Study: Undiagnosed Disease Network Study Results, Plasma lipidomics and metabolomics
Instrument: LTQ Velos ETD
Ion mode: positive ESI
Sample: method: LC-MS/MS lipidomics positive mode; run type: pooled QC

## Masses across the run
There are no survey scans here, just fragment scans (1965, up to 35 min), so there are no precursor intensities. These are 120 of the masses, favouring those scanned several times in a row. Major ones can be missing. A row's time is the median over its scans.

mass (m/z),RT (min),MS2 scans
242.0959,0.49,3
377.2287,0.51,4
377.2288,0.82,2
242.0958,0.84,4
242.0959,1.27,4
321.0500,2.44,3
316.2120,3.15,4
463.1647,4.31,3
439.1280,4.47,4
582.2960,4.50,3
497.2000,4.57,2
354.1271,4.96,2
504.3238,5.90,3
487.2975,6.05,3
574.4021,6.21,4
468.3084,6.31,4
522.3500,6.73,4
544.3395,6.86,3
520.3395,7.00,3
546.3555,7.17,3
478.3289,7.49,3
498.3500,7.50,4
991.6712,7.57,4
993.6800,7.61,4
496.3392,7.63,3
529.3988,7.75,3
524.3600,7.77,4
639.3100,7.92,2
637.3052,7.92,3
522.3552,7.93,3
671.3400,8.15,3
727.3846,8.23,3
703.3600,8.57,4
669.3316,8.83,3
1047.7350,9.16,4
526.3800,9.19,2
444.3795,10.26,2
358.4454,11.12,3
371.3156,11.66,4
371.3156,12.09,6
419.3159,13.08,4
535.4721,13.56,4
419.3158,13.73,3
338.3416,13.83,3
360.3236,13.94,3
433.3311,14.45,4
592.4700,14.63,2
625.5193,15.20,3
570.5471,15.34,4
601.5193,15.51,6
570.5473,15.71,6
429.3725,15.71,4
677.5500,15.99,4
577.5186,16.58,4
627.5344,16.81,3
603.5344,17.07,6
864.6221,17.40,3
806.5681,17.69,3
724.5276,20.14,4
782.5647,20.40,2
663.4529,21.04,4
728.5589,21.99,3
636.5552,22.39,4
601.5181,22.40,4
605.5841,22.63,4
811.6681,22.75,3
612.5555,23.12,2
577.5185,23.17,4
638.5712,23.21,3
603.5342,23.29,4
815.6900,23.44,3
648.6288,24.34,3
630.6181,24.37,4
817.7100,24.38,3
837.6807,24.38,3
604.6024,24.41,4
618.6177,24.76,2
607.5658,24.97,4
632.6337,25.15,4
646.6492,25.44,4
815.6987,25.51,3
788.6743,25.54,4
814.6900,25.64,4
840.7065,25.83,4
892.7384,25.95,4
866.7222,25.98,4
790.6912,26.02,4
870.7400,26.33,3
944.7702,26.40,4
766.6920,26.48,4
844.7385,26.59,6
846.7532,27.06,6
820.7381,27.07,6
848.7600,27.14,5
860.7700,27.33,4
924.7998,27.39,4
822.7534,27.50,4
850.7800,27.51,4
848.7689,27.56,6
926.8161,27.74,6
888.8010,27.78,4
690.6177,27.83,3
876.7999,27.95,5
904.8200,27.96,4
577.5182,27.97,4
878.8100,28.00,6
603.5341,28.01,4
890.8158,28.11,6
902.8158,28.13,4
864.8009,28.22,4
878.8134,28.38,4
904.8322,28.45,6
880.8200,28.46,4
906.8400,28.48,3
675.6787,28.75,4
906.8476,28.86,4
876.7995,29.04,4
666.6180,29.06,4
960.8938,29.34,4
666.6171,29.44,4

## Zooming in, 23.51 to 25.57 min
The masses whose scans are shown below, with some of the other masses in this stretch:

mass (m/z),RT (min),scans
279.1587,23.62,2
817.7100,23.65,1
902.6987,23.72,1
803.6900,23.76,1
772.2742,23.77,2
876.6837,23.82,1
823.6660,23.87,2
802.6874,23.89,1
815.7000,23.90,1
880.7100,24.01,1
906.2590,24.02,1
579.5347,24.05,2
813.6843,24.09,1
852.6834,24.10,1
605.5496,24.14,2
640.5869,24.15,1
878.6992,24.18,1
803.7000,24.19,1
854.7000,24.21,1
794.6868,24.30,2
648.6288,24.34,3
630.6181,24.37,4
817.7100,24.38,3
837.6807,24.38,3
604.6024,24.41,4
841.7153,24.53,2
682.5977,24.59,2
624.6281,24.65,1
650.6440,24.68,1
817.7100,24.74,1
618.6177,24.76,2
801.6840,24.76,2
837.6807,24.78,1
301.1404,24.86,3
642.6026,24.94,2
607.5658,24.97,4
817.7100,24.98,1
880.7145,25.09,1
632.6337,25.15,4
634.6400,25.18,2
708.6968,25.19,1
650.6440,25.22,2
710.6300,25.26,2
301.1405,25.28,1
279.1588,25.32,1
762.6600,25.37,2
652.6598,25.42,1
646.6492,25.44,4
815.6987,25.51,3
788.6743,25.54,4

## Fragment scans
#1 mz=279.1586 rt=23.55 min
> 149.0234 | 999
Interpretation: Likely formula C16H22O4 ([M+H]+, ion C16H23O4+). Class: Benzene and substituted derivatives. A better scan would help confirm this.
Chance of each structure for C16H22O4 [M+H]+:
- 25% Dibutyl phthalate, CCCCOC(=O)c1ccccc1C(=O)OCCCC
- 6% Octyl hydrogen phthalate, CCCCCCCCOC(=O)c1ccccc1C(=O)O
- 5% Diisobutyl phthalate, CC(C)COC(=O)c1ccccc1C(=O)OCC(C)C
- 64% other
Peaks:
- 149.0234 C8H5O3+

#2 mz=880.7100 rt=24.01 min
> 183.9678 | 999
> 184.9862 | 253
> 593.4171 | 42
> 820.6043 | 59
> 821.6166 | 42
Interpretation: Best ion formula, uncertain: C52H97NO7P+. What was isolated is the M+2 isotope of that ion.

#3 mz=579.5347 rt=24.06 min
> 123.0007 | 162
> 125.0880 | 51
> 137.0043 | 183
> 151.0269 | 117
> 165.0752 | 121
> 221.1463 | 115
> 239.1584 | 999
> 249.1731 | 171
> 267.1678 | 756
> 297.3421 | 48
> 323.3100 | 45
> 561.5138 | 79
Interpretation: Ion formula C37H71O4+; adduct and structure open. A better scan would help confirm this. Much of the strong signal is not assigned to this ion.

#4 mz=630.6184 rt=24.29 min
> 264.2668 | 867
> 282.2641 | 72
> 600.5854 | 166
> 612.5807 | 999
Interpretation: Best ion formula, uncertain: C42H80NO2+. This ion alone may not settle the call.

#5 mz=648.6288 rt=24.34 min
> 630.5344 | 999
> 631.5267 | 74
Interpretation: Ion formula C42H82NO3+; adduct and structure open. A better scan would help confirm this. Much of the strong signal is not assigned to this ion.

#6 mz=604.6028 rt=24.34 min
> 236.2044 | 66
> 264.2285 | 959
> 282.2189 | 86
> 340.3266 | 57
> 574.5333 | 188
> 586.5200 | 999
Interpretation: Ion formula C40H78NO2+; adduct and structure open. A better scan would help confirm this. Much of the strong signal is not assigned to this ion.

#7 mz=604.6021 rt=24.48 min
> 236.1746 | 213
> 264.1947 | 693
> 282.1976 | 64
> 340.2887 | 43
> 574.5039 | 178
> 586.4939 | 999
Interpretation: Best ion formula, uncertain: C40H78NO2+. A better scan would help confirm this. Much of the strong signal is not assigned to this ion.

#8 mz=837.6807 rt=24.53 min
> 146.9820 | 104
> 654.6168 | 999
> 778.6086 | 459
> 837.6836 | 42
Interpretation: Probably SM 42:1;O2, C47H95N2O6P, as [M+Na]+.
Peaks:
- 837.6836 C47H95N2NaO6P+ precursor
- 778.6086 C44H86NNaO6P+ (loss of C3H9N)
- 146.9820 C2H5NaO4P+

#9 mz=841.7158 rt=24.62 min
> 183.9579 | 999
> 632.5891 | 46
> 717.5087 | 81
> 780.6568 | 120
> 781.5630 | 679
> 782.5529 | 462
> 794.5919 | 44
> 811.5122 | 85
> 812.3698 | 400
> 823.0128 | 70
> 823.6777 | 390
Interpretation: Ion formula C49H98N2O6P+; adduct and structure open. A better scan would help confirm this. Much of the strong signal is not assigned to this ion.

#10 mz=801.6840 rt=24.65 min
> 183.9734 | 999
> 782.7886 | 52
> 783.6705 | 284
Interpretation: Best ion formula, uncertain: C46H94N2O6P+.

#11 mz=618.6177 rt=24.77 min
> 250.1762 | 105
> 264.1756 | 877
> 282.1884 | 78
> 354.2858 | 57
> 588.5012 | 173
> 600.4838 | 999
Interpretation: Ion formula C41H80NO2+; adduct and structure open. A better scan would help confirm this. Much of the strong signal is not assigned to this ion.

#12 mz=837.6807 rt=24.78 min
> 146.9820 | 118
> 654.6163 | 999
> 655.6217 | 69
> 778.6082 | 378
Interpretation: Probably SM 42:1;O2, C47H95N2O6P, as [M+Na]+.
Peaks:
- 778.6082 C44H86NNaO6P+ (loss of C3H9N)
- 146.9820 C2H5NaO4P+

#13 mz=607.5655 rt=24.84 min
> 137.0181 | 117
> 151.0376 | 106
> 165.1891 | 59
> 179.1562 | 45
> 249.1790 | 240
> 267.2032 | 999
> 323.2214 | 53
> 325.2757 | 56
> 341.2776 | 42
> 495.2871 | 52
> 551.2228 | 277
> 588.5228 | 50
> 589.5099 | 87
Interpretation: Ion formula C39H75O4+; adduct and structure open. A better scan would help confirm this.

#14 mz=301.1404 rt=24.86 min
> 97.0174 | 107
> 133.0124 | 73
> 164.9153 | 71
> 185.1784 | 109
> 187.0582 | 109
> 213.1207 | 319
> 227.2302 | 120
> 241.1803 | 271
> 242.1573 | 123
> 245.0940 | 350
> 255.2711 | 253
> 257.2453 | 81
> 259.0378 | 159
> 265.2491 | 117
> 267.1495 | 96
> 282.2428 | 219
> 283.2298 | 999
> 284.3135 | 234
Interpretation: Best ion formula, uncertain: C16H22NaO4+. A better scan would help confirm this. Much of the strong signal is not assigned to this ion.

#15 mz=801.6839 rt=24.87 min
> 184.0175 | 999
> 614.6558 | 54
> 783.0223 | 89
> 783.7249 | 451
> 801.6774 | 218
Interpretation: Best ion formula, uncertain: C46H94N2O6P+. A better scan would help confirm this.

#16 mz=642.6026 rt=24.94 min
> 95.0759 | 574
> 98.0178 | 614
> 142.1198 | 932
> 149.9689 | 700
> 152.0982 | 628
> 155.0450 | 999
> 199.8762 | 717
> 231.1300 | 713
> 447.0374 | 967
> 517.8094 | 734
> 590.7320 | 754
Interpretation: Best ion formula, uncertain: C39H80NO5+.

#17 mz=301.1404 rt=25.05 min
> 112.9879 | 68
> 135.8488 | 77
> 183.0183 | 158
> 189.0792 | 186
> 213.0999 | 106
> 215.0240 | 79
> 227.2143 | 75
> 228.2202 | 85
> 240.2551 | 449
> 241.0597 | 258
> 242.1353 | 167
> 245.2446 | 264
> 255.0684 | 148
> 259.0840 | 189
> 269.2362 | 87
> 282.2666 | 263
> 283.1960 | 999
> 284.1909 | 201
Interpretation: Best ion formula, uncertain: C16H22NaO4+. A better scan would help confirm this. Much of the strong signal is not assigned to this ion.

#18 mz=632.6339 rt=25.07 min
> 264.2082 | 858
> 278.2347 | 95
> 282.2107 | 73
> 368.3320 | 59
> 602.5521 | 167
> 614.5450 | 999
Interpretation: Best ion formula, uncertain: C42H82NO2+. A better scan would help confirm this. Much of the strong signal is not assigned to this ion.

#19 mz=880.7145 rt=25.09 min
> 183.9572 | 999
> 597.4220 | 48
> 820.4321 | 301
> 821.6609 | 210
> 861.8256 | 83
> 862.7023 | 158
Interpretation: Ion formula C52H99NO7P+; adduct and structure open. A better scan would help confirm this.

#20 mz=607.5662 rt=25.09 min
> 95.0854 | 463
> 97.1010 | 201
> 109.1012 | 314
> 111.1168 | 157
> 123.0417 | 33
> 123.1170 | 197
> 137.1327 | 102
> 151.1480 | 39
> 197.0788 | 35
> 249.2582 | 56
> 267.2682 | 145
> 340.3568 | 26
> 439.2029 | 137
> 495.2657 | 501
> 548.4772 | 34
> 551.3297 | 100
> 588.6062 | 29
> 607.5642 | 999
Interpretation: Ion formula C39H75O4+; adduct and structure open. Class: Glycerolipids.
Peaks:
- 607.5642 C39H75O4+ precursor
- 267.2682 C18H35O+
- 249.2582 C18H33+
- 151.1480 C11H19+
- 137.1327 C10H17+
- 123.1170 C9H15+
- 111.1168 C8H15+
- 109.1012 C8H13+
- 97.1010 C7H13+
- 95.0854 C7H11+

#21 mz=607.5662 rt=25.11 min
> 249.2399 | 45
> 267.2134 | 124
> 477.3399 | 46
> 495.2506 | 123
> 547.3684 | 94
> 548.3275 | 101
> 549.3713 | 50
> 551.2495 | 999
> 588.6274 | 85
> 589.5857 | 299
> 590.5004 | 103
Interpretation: Best ion formula, uncertain: C39H75O4+. A better scan would help confirm this.

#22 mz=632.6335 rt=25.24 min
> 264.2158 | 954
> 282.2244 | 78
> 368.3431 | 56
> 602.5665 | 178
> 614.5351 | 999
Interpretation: Ion formula C42H82NO2+; adduct and structure open. A better scan would help confirm this. Much of the strong signal is not assigned to this ion.

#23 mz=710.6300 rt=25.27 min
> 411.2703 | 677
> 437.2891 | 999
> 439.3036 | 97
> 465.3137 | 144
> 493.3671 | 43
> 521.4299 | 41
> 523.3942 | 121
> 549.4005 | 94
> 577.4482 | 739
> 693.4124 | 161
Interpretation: Ion formula C43H84NO6+; adduct and structure open. A better scan would help confirm this. Much of the strong signal is not assigned to this ion.

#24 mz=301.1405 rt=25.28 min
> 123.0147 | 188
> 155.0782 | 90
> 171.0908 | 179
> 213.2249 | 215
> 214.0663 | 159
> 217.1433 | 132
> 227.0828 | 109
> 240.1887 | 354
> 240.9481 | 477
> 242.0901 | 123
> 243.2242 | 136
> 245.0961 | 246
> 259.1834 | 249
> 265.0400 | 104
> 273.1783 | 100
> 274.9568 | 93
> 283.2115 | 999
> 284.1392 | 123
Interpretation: Best ion formula, uncertain: C16H22NaO4+. A better scan would help confirm this. Much of the strong signal is not assigned to this ion.

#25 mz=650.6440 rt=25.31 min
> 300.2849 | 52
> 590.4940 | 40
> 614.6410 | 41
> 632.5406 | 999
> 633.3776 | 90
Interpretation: Best ion formula, uncertain: C42H84NO3+. Much of the strong signal is not assigned to this ion.

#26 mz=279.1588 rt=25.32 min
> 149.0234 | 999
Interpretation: Tentatively Dibutyl phthalate, CCCCOC(=O)c1ccccc1C(=O)OCCCC or a related isomer (C16H22O4, [M+H]+). Class: Benzene and substituted derivatives.
Peaks:
- 149.0234 C8H5O3+

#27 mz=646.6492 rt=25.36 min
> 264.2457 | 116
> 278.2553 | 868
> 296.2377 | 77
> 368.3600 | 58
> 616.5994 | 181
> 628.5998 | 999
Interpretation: Ion formula C43H84NO2+; adduct and structure open. A better scan would help confirm this. Much of the strong signal is not assigned to this ion.

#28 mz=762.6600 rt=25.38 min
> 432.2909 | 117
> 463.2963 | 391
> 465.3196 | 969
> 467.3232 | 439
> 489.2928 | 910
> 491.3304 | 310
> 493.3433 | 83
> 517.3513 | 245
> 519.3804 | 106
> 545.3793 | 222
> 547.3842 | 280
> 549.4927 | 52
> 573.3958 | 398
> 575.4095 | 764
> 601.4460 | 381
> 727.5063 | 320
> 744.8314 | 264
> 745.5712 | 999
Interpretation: Best ion formula, uncertain: C47H88NO6+. Much of the strong signal is not assigned to this ion.

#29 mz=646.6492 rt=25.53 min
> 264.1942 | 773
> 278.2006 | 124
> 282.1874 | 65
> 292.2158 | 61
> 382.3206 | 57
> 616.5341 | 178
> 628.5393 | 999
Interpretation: Ion formula C43H84NO2+; adduct and structure open. A better scan would help confirm this. Much of the strong signal is not assigned to this ion.

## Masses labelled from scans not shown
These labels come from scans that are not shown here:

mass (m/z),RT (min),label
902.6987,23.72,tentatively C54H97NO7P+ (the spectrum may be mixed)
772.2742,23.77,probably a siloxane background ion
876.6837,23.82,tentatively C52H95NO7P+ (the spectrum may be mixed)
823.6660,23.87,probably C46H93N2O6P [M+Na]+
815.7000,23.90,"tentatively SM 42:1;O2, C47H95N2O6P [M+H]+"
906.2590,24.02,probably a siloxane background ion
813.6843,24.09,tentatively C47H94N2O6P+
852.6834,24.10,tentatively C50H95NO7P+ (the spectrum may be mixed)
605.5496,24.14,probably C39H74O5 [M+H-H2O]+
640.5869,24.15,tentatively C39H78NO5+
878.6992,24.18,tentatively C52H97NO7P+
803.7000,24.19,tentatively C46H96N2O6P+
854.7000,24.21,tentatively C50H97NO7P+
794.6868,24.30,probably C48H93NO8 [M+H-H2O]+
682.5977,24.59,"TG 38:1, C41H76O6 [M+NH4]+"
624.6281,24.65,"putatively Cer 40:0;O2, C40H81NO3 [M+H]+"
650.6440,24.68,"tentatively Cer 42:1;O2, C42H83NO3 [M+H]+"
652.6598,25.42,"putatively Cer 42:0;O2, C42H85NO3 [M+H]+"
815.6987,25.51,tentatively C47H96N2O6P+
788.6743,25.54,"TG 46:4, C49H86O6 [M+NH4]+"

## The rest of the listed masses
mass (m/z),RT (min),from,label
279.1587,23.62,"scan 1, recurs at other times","probably C16H22O4 [M+H]+ (perhaps background, or a peak's tail)"
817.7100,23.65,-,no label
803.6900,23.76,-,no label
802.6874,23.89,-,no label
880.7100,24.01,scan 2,perhaps an isotope peak of C52H97NO7P+
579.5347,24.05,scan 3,probably C37H71O4+ (the spectrum may be mixed)
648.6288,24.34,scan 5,probably C42H82NO3+ (the spectrum may be mixed)
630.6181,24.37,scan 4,tentatively C42H80NO2+
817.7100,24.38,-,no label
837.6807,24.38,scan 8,"likely SM 42:1;O2, C47H95N2O6P [M+Na]+"
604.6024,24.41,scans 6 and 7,probably C40H78NO2+ (the spectrum may be mixed)
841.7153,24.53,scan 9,probably C49H98N2O6P+ (the spectrum may be mixed)
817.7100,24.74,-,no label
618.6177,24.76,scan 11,probably C41H80NO2+ (the spectrum may be mixed)
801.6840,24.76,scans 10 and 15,tentatively C46H94N2O6P+
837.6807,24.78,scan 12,"likely SM 42:1;O2, C47H95N2O6P [M+Na]+"
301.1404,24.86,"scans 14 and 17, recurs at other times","tentatively C16H22NaO4+ (the spectrum may be mixed) (perhaps background, or a peak's tail)"
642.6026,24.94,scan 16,tentatively C39H80NO5+
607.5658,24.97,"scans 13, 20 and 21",probably C39H75O4+
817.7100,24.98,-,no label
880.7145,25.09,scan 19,probably C52H99NO7P+
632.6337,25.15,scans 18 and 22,tentatively C42H82NO2+ (the spectrum may be mixed)
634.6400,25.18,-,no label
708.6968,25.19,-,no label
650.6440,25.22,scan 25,tentatively C42H84NO3+ (the spectrum may be mixed)
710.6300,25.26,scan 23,probably C43H84NO6+ (the spectrum may be mixed)
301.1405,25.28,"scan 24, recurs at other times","tentatively C16H22NaO4+ (the spectrum may be mixed) (perhaps background, or a peak's tail)"
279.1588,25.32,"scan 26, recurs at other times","tentatively Dibutyl phthalate or an isomer, C16H22O4 [M+H]+, usually a lab contaminant (perhaps background, or a peak's tail)"
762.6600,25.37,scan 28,tentatively C47H88NO6+ (the spectrum may be mixed)
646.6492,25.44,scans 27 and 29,probably C43H84NO2+ (the spectrum may be mixed)